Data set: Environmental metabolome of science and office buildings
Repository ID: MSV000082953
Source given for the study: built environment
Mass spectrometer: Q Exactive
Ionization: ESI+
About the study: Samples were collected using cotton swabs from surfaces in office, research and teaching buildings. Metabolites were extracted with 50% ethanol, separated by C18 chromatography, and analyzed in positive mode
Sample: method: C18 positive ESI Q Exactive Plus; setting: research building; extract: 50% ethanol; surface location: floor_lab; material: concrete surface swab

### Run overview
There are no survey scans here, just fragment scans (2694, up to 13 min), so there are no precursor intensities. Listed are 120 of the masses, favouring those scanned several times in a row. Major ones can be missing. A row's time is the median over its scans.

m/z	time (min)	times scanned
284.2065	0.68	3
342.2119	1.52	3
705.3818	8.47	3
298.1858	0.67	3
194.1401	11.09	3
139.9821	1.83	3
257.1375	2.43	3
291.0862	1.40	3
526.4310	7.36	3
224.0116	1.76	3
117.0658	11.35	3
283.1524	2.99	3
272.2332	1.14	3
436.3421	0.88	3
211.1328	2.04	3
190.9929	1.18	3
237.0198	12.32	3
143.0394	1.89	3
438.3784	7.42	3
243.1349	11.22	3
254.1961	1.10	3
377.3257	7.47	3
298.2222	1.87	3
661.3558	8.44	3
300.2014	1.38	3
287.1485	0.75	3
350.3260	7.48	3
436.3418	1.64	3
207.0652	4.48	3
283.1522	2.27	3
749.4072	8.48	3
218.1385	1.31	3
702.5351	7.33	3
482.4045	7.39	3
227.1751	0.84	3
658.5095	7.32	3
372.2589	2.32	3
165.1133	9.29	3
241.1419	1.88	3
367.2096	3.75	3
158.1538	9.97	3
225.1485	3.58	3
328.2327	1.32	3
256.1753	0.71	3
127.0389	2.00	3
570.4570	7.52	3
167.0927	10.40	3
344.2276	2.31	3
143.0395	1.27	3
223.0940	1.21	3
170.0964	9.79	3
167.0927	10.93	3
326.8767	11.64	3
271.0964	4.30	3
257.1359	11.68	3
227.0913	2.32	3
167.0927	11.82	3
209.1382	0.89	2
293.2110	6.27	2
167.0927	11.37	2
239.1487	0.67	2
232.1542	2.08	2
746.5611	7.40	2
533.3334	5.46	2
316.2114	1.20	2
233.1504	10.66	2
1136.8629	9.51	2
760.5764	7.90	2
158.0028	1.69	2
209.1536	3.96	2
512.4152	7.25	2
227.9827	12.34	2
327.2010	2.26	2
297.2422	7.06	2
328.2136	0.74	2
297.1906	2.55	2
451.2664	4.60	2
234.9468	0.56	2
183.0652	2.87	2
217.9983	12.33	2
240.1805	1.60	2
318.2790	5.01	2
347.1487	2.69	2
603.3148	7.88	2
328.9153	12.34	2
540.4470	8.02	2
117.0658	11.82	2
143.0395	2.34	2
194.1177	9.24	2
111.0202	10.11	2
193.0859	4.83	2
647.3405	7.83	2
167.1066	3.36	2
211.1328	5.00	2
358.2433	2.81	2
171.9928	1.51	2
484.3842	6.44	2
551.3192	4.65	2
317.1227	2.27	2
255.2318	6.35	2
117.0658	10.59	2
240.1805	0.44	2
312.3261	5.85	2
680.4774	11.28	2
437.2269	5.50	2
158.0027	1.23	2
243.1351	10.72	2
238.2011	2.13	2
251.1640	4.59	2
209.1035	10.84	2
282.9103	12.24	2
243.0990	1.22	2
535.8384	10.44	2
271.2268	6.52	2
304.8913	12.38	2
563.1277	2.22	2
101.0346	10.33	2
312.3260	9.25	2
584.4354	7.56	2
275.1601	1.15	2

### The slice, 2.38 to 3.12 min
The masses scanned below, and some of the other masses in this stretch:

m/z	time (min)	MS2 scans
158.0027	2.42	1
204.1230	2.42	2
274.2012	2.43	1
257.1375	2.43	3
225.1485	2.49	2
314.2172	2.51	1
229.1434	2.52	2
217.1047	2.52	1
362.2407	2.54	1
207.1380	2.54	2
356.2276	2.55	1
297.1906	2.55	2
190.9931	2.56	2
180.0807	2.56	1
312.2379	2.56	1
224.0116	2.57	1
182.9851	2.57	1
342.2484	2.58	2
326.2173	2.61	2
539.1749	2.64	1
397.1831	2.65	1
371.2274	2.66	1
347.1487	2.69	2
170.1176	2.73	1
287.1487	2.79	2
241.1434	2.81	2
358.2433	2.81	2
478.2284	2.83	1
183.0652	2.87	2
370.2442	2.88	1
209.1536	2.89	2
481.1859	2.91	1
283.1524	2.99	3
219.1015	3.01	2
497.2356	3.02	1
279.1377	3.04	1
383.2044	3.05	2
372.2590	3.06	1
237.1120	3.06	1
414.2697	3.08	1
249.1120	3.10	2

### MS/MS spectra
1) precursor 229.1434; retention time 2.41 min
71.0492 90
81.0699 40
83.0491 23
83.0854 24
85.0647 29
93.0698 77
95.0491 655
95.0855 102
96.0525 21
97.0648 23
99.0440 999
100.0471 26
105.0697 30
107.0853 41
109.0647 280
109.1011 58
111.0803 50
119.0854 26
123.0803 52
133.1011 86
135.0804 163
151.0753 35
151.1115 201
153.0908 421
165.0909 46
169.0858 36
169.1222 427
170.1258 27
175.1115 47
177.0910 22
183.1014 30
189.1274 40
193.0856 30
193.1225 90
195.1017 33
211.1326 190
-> Composition C12H21O4+; not identified further. Estimated probability 1.00.
Peaks:
- 71.0492 C4H7O+ loss of C8H14O3
- 93.0698 C7H9+ loss of C5H12O4
- 95.0491 C6H7O+ loss of C6H14O3
- 95.0855 C7H11+ loss of C5H10O4
- 99.0440 C5H7O2+ loss of C7H14O2
- 107.0853 C8H11+ loss of C4H10O4
- 109.0647 C7H9O+ loss of C5H12O3
- 109.1011 C8H13+ loss of C4H8O4
- 111.0803 C7H11O+ loss of C5H10O3
- 123.0803 C8H11O+ loss of C4H10O3
- 133.1011 C10H13+
- 135.0804 C9H11O+
- 151.1115 C10H15O+ loss of C2H6O3
- 153.0908 C9H13O2+ loss of C3H8O2
- 165.0909 C10H13O2+
- 169.1222 C10H17O2+ loss of C2H4O2
- 175.1115 C12H15O+ loss of 3 H2O
- 193.1225 C12H17O2+ loss of 2 H2O
- 211.1326 C12H19O3+ loss of H2O

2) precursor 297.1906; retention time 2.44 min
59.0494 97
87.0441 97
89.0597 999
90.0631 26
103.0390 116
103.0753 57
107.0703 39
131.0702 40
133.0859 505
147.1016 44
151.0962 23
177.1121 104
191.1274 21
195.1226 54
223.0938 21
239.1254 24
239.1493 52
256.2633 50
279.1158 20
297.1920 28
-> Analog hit: Tetraethyleneglycol monobutyl ether | CCCCOCCOCCOCCOCCO | [M+H]+ | delta +46.0055 | +CH2O2. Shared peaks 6, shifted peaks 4. Formula C13H28O7, [M+H]+. The formula is firmer than the structure.
Peaks:
- 59.0494 C3H7O+
- 87.0441 C4H7O2+
- 89.0597 C4H9O2+
- 103.0753 C5H11O2+ loss of C8H18O5
- 107.0703 C4H11O3+ loss of C9H18O4
- 133.0859 C6H13O3+ loss of C7H16O4
- 147.1016 C7H15O3+ loss of C6H14O4
- 151.0962 C6H15O4+ loss of C7H14O3
- 177.1121 C8H17O4+ loss of C5H12O3
- 191.1274 C9H19O4+ loss of C4H10O3
- 195.1226 C8H19O5+ loss of C5H10O2
- 297.1920 C13H29O7+ precursor

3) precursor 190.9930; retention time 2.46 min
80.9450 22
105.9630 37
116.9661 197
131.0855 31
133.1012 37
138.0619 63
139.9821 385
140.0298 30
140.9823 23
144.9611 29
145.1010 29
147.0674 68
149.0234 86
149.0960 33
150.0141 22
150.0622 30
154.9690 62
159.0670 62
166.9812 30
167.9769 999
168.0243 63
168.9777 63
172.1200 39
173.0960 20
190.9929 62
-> Reads as inorganic or metal-containing ion. Estimated probability 0.80.

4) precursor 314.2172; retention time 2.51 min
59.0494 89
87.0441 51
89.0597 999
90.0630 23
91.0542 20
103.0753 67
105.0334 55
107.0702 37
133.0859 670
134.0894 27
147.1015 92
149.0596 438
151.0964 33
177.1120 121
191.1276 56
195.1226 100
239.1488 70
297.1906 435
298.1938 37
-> Appears at about the same time as scan 2, and together they fit one molecule, C13H28O7, as [M+H]+ there and [M+NH4]+ here. Tentatively hexaethylene glycol monomethyl ether, COCCOCCOCCOCCOCCOCCO (C13H28O7, [M+NH4]+). Estimated probability 0.70. Class: Organooxygen compounds.
Peaks:
- 59.0494 C3H7O+
- 87.0441 C4H7O2+
- 89.0597 C4H9O2+
- 103.0753 C5H11O2+
- 105.0334 C7H5O+
- 133.0859 C6H13O3+
- 147.1015 C7H15O3+
- 149.0596 C9H9O2+
- 195.1226 C8H19O5+ loss of C5H13NO2
- 239.1488 C10H23O6+ loss of C3H9NO
- 297.1906 C13H29O7+ loss of NH3
Chance of each structure for C13H28O7 [M+NH4]+:
- 0.70 hexaethylene glycol monomethyl ether, COCCOCCOCCOCCOCCOCCO
- 0.30 something else

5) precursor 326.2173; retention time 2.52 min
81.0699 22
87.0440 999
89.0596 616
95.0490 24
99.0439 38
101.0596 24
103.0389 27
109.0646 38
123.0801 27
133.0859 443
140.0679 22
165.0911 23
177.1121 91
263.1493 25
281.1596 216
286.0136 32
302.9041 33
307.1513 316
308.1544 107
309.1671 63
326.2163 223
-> Composition C14H32NO7+; not identified further. This ion alone may not settle the call. Estimated probability 0.95.
Peaks:
- 87.0440 C4H7O2+
- 89.0596 C4H9O2+
- 133.0859 C6H13O3+ loss of C8H19NO4
- 177.1121 C8H17O4+ loss of C6H15NO3
- 281.1596 C12H25O7+ loss of C2H7N
- 326.2163 C14H32NO7+ precursor

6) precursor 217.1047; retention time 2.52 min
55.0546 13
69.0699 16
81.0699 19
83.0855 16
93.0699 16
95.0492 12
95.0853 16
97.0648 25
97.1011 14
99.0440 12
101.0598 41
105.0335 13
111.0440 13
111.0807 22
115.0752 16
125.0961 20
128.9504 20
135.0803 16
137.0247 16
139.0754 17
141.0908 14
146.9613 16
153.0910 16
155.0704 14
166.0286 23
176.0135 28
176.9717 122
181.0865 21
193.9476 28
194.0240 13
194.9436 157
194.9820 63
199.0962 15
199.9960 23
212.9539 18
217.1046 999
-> Fragments with one fitting formula: 93.0699 C7H9+, 81.0699 C6H9+, 55.0546 C4H7+.

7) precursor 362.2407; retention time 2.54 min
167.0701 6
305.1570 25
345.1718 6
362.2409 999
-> Best ion formula, uncertain: C18H33N3NaO3+. This ion alone may not settle the call.

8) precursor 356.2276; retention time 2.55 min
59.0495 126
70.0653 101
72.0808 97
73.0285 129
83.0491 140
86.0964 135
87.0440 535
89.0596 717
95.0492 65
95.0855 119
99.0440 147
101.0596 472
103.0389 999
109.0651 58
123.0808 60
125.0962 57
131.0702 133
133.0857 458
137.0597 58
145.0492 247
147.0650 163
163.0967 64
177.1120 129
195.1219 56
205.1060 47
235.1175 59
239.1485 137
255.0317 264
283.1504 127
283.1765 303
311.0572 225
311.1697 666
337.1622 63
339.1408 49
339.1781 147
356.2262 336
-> C15H34NO8+; most likely C15H30O8 as [M+NH4]+. No structure assigned. Estimated probability 0.77.
Peaks:
- 59.0495 C3H7O+
- 73.0285 C3H5O2+
- 83.0491 C5H7O+
- 87.0440 C4H7O2+
- 89.0596 C4H9O2+
- 95.0492 C6H7O+
- 95.0855 C7H11+
- 99.0440 C5H7O2+
- 101.0596 C5H9O2+
- 103.0389 C4H7O3+
- 109.0651 C7H9O+
- 123.0808 C8H11O+
- 125.0962 C8H13O+
- 131.0702 C6H11O3+
- 133.0857 C6H13O3+
- 137.0597 C8H9O2+
- 145.0492 C6H9O4+
- 147.0650 C6H11O4+
- 163.0967 C7H15O4+ loss of C8H19NO4
- 177.1120 C8H17O4+ loss of C7H17NO4
- 195.1219 C8H19O5+ loss of C7H15NO3
- 239.1485 C10H23O6+ loss of C5H11NO2
- 311.1697 C13H27O8+ loss of C2H7N
- 356.2262 C15H34NO8+ precursor

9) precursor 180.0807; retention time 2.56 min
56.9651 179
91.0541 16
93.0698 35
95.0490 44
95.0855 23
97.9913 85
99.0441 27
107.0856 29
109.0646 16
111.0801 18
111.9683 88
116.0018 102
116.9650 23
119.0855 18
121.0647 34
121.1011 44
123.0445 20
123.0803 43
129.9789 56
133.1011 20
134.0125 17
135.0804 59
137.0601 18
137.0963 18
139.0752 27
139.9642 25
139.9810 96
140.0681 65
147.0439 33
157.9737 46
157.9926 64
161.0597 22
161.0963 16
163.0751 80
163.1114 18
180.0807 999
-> No annotation.

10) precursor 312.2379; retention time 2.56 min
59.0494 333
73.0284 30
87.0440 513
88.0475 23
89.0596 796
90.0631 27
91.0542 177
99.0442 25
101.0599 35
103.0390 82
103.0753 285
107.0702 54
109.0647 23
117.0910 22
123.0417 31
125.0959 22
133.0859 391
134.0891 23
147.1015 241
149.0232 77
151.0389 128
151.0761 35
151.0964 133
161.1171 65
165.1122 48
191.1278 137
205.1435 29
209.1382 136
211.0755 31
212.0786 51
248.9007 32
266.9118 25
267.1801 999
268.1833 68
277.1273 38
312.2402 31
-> C14H34NO6+; most likely C14H30O6 as [M+NH4]+. No structure assigned. A better scan would help confirm this. Estimated probability 0.80.
Peaks:
- 59.0494 C3H7O+
- 87.0440 C4H7O2+
- 89.0596 C4H9O2+
- 91.0542 C7H7+
- 103.0390 C4H7O3+
- 103.0753 C5H11O2+
- 107.0702 C4H11O3+
- 133.0859 C6H13O3+
- 147.1015 C7H15O3+
- 151.0964 C6H15O4+ loss of C8H19NO2
- 161.1171 C8H17O3+
- 165.1122 C7H17O4+ loss of C7H17NO2
- 209.1382 C9H21O5+ loss of C5H13NO
- 267.1801 C12H27O6+ loss of C2H7N
- 312.2402 C14H34NO6+ precursor

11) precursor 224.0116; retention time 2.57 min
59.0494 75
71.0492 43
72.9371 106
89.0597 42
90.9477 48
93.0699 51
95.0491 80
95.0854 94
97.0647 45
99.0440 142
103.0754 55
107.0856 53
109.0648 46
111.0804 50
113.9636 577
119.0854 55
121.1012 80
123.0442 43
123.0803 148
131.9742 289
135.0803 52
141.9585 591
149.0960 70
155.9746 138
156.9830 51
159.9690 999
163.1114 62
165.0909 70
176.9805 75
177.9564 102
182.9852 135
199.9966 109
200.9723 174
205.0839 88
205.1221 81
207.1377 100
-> Probably not a sample metabolite as such: iron adduct ion, FeC7H10N3O2+. Estimated probability 0.86.

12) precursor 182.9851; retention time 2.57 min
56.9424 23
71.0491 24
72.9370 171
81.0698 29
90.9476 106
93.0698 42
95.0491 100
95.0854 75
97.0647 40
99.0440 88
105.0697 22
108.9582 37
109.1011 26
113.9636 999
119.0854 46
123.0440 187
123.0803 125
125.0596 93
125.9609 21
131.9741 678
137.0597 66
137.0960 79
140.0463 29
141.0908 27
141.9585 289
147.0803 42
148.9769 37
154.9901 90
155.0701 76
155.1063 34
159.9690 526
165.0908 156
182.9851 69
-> Probably not a sample metabolite as such: iron adduct ion, FeC5H7N2O2+. A better scan would help confirm this. Estimated probability 0.92.

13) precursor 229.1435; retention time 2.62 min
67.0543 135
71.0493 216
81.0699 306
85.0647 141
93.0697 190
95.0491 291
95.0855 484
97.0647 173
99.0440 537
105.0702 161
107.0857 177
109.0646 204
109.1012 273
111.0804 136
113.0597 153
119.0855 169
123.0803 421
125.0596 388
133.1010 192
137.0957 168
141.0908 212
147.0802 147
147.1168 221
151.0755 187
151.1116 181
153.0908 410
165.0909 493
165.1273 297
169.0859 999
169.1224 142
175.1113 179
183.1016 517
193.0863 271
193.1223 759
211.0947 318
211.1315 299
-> C12H21O4+; most likely C12H20O4 as [M+H]+. No structure assigned. Estimated probability 0.98.
Peaks:
- 67.0543 C5H7+ loss of C7H14O4
- 71.0493 C4H7O+ loss of C8H14O3
- 81.0699 C6H9+ loss of C6H12O4
- 85.0647 C5H9O+ loss of C7H12O3
- 93.0697 C7H9+ loss of C5H12O4
- 95.0491 C6H7O+ loss of C6H14O3
- 95.0855 C7H11+ loss of C5H10O4
- 97.0647 C6H9O+ loss of C6H12O3
- 99.0440 C5H7O2+ loss of C7H14O2
- 105.0702 C8H9+
- 107.0857 C8H11+ loss of C4H10O4
- 109.0646 C7H9O+ loss of C5H12O3
- 109.1012 C8H13+ loss of C4H8O4
- 111.0804 C7H11O+ loss of C5H10O3
- 113.0597 C6H9O2+ loss of C6H12O2
- 119.0855 C9H11+
- 123.0803 C8H11O+ loss of C4H10O3
- 125.0596 C7H9O2+ loss of C5H12O2
- 133.1010 C10H13+
- 137.0957 C9H13O+ loss of C3H8O3
- 141.0908 C8H13O2+ loss of C4H8O2
- 147.0802 C10H11O+
- 147.1168 C11H15+
- 151.0755 C9H11O2+
- 151.1116 C10H15O+ loss of C2H6O3
- 153.0908 C9H13O2+ loss of C3H8O2
- 165.0909 C10H13O2+
- 165.1273 C11H17O+ loss of CH2O2 + H2O
- 169.0859 C9H13O3+ loss of C3H8O
- 169.1224 C10H17O2+ loss of C2H4O2
- 175.1113 C12H15O+ loss of 3 H2O
- 183.1016 C10H15O3+ loss of C2H6O
- 193.1223 C12H17O2+ loss of 2 H2O

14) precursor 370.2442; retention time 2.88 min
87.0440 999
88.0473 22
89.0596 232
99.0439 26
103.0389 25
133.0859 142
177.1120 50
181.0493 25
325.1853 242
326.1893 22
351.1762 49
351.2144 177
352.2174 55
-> C16H36NO8+; most likely C16H32O8 as [M+NH4]+. No structure assigned. Estimated probability 0.87.
Peaks:
- 87.0440 C4H7O2+
- 89.0596 C4H9O2+
- 133.0859 C6H13O3+
- 177.1120 C8H17O4+ loss of C8H19NO4
- 325.1853 C14H29O8+ loss of C2H7N

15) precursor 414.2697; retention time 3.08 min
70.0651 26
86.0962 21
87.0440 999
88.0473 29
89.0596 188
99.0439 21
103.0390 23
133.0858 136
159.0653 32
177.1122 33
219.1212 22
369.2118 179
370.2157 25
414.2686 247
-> Best ion formula, uncertain: C18H40NO9+. Estimated probability 0.71.
Peaks:
- 87.0440 C4H7O2+
- 89.0596 C4H9O2+
- 133.0858 C6H13O3+
- 369.2118 C16H33O9+ loss of C2H7N
- 414.2686 C18H40NO9+ precursor
Chance of each structure for C18H36O9 [M+NH4]+:
- 0.34 C=COCCOCCOCCOCCOCCOCCOCCOCCO
- 0.66 something else

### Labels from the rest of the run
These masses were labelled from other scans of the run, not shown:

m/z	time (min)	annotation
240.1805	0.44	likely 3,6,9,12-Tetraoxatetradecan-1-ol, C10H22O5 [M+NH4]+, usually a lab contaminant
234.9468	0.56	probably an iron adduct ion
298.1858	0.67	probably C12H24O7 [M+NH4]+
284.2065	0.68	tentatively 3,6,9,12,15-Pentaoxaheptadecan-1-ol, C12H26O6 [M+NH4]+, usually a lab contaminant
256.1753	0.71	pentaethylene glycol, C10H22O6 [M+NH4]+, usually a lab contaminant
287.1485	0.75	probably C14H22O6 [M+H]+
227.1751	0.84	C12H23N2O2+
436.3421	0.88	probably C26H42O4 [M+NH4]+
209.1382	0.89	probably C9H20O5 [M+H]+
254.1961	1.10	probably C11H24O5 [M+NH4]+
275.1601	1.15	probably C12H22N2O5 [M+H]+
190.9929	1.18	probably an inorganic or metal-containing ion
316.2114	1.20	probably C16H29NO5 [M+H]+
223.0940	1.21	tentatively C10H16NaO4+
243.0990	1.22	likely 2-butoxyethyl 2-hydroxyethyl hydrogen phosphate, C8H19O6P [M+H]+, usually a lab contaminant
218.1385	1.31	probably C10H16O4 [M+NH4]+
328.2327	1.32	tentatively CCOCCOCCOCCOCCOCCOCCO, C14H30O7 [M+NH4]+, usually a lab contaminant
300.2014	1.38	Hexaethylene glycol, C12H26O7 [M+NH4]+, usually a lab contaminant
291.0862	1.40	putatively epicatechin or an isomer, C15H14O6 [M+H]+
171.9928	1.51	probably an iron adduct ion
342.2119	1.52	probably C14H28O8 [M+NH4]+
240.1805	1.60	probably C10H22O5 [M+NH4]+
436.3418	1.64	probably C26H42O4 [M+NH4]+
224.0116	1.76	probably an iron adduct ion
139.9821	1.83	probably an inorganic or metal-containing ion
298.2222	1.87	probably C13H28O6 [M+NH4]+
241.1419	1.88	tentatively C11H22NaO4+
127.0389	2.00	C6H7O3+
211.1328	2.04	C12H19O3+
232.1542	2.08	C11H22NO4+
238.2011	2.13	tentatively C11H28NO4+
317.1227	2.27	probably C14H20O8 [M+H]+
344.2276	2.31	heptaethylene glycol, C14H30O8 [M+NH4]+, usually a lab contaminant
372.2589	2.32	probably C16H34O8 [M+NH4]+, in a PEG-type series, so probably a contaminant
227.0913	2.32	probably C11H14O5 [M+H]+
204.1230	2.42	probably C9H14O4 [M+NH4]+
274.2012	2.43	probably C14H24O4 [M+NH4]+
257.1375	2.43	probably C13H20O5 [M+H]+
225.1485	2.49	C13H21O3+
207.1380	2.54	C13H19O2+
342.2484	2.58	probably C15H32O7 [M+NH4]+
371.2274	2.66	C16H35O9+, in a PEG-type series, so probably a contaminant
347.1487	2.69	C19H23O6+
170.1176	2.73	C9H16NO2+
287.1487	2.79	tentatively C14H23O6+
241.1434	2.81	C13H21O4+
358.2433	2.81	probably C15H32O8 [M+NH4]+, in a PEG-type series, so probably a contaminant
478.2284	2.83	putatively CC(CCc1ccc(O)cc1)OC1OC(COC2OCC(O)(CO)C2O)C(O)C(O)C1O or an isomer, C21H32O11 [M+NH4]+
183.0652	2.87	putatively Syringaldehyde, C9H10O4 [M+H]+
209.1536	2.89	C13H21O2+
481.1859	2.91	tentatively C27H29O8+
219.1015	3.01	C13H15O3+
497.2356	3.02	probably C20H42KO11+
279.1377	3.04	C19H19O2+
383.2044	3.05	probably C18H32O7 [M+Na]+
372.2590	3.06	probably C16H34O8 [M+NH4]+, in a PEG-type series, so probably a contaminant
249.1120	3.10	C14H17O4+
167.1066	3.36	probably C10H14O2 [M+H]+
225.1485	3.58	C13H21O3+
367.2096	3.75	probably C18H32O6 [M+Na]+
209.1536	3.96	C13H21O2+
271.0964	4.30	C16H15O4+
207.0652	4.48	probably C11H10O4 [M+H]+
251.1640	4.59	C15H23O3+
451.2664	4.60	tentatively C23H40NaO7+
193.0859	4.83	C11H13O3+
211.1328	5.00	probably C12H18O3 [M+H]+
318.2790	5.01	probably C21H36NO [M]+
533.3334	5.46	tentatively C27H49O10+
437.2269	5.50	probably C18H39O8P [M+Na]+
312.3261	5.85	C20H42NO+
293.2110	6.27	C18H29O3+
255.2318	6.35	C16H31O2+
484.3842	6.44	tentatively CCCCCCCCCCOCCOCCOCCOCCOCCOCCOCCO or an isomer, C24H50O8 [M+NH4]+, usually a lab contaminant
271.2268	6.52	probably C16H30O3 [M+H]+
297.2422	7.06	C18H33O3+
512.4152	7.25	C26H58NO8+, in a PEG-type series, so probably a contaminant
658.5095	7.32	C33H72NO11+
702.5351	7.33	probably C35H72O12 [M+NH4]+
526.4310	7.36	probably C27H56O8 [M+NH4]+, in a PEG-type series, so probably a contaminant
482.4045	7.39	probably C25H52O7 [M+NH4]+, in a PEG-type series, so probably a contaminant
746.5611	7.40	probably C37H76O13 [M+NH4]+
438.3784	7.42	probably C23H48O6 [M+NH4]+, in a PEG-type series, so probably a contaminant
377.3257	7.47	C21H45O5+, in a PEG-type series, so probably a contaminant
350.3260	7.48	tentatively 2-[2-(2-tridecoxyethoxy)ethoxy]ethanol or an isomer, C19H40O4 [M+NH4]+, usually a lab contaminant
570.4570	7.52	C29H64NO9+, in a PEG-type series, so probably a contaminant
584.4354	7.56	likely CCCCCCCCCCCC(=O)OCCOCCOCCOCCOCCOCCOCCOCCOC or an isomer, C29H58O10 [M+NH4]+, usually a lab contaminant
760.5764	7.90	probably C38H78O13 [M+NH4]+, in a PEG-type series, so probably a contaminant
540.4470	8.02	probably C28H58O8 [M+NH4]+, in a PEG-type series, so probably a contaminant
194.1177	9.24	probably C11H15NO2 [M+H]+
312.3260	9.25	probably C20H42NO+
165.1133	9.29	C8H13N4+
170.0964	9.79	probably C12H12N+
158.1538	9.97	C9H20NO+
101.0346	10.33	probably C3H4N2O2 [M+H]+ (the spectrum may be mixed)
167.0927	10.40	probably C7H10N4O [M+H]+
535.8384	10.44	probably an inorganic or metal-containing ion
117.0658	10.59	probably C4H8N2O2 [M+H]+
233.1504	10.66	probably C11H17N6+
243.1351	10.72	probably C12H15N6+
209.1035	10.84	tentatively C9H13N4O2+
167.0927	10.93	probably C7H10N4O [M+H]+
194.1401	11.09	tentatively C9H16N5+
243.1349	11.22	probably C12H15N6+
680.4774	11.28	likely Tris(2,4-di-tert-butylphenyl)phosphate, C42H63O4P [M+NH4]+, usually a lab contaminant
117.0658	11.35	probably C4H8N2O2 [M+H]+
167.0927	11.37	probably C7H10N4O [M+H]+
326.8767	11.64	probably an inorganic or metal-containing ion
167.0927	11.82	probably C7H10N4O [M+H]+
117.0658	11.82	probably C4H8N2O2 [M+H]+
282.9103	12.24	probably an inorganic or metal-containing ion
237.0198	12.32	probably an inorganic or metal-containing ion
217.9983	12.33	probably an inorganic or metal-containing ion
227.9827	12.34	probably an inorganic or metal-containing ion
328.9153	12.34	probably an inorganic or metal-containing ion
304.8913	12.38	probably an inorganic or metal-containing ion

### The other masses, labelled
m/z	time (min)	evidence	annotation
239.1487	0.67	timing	probably [M+H]+ of the molecule that gives 256.1753 (pentaethylene glycol), usually a lab contaminant
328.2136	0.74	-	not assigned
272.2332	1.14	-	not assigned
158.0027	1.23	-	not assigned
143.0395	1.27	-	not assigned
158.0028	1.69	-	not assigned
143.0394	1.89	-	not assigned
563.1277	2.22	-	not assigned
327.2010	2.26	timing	probably [M+H]+ of the molecule that gives 344.2276 (heptaethylene glycol), usually a lab contaminant
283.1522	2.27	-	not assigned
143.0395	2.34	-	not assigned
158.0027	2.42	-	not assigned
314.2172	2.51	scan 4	tentatively hexaethylene glycol monomethyl ether, C13H28O7 [M+NH4]+, usually a lab contaminant
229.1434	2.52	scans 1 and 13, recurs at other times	probably C12H20O4 [M+H]+ (perhaps background, or a peak's tail)
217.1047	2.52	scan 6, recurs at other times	not assigned (perhaps background, or a peak's tail)
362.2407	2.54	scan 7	tentatively C18H33N3NaO3+
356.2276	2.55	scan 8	probably C15H30O8 [M+NH4]+
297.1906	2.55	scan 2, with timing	probably [M+H]+ of the molecule that gives 314.2172 (tentatively hexaethylene glycol monomethyl ether), usually a lab contaminant
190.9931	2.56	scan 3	probably an inorganic or metal-containing ion
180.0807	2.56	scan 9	not assigned
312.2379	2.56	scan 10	probably C14H30O6 [M+NH4]+
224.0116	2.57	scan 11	probably an iron adduct ion
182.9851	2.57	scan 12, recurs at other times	probably an iron adduct ion (perhaps background, or a peak's tail)
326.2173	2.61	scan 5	probably C14H32NO7+
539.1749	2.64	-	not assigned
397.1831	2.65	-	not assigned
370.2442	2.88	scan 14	probably C16H32O8 [M+NH4]+
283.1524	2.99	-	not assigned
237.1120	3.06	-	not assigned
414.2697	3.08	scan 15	tentatively C18H40NO9+
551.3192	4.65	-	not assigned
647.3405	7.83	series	probably a PEG-type polymer or detergent, one of a series 44.026 Da apart in neutral mass
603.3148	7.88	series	probably a PEG-type polymer or detergent, one of a series 44.026 Da apart in neutral mass
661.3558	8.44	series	probably a PEG-type polymer or detergent, one of a series 44.026 Da apart in neutral mass
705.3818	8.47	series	probably a PEG-type polymer or detergent, one of a series 44.026 Da apart in neutral mass
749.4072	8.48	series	probably a PEG-type polymer or detergent, one of a series 44.026 Da apart in neutral mass
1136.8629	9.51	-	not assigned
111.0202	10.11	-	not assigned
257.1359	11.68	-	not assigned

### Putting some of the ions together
- At 0.71 min, 2 masses probably come from one molecule, pentaethylene glycol (C10H22O6), usually a lab contaminant: 256.1753 [M+NH4]+ and 239.1487 [M+H]+.
- At 2.31 min, 2 masses probably come from one molecule, heptaethylene glycol (C14H30O8), usually a lab contaminant: 344.2276 [M+NH4]+ and 327.2010 [M+H]+.
- At 2.51 min, 2 masses probably come from one molecule, tentatively hexaethylene glycol monomethyl ether (C13H28O7), usually a lab contaminant: 314.2172 [M+NH4]+ and 297.1906 [M+H]+.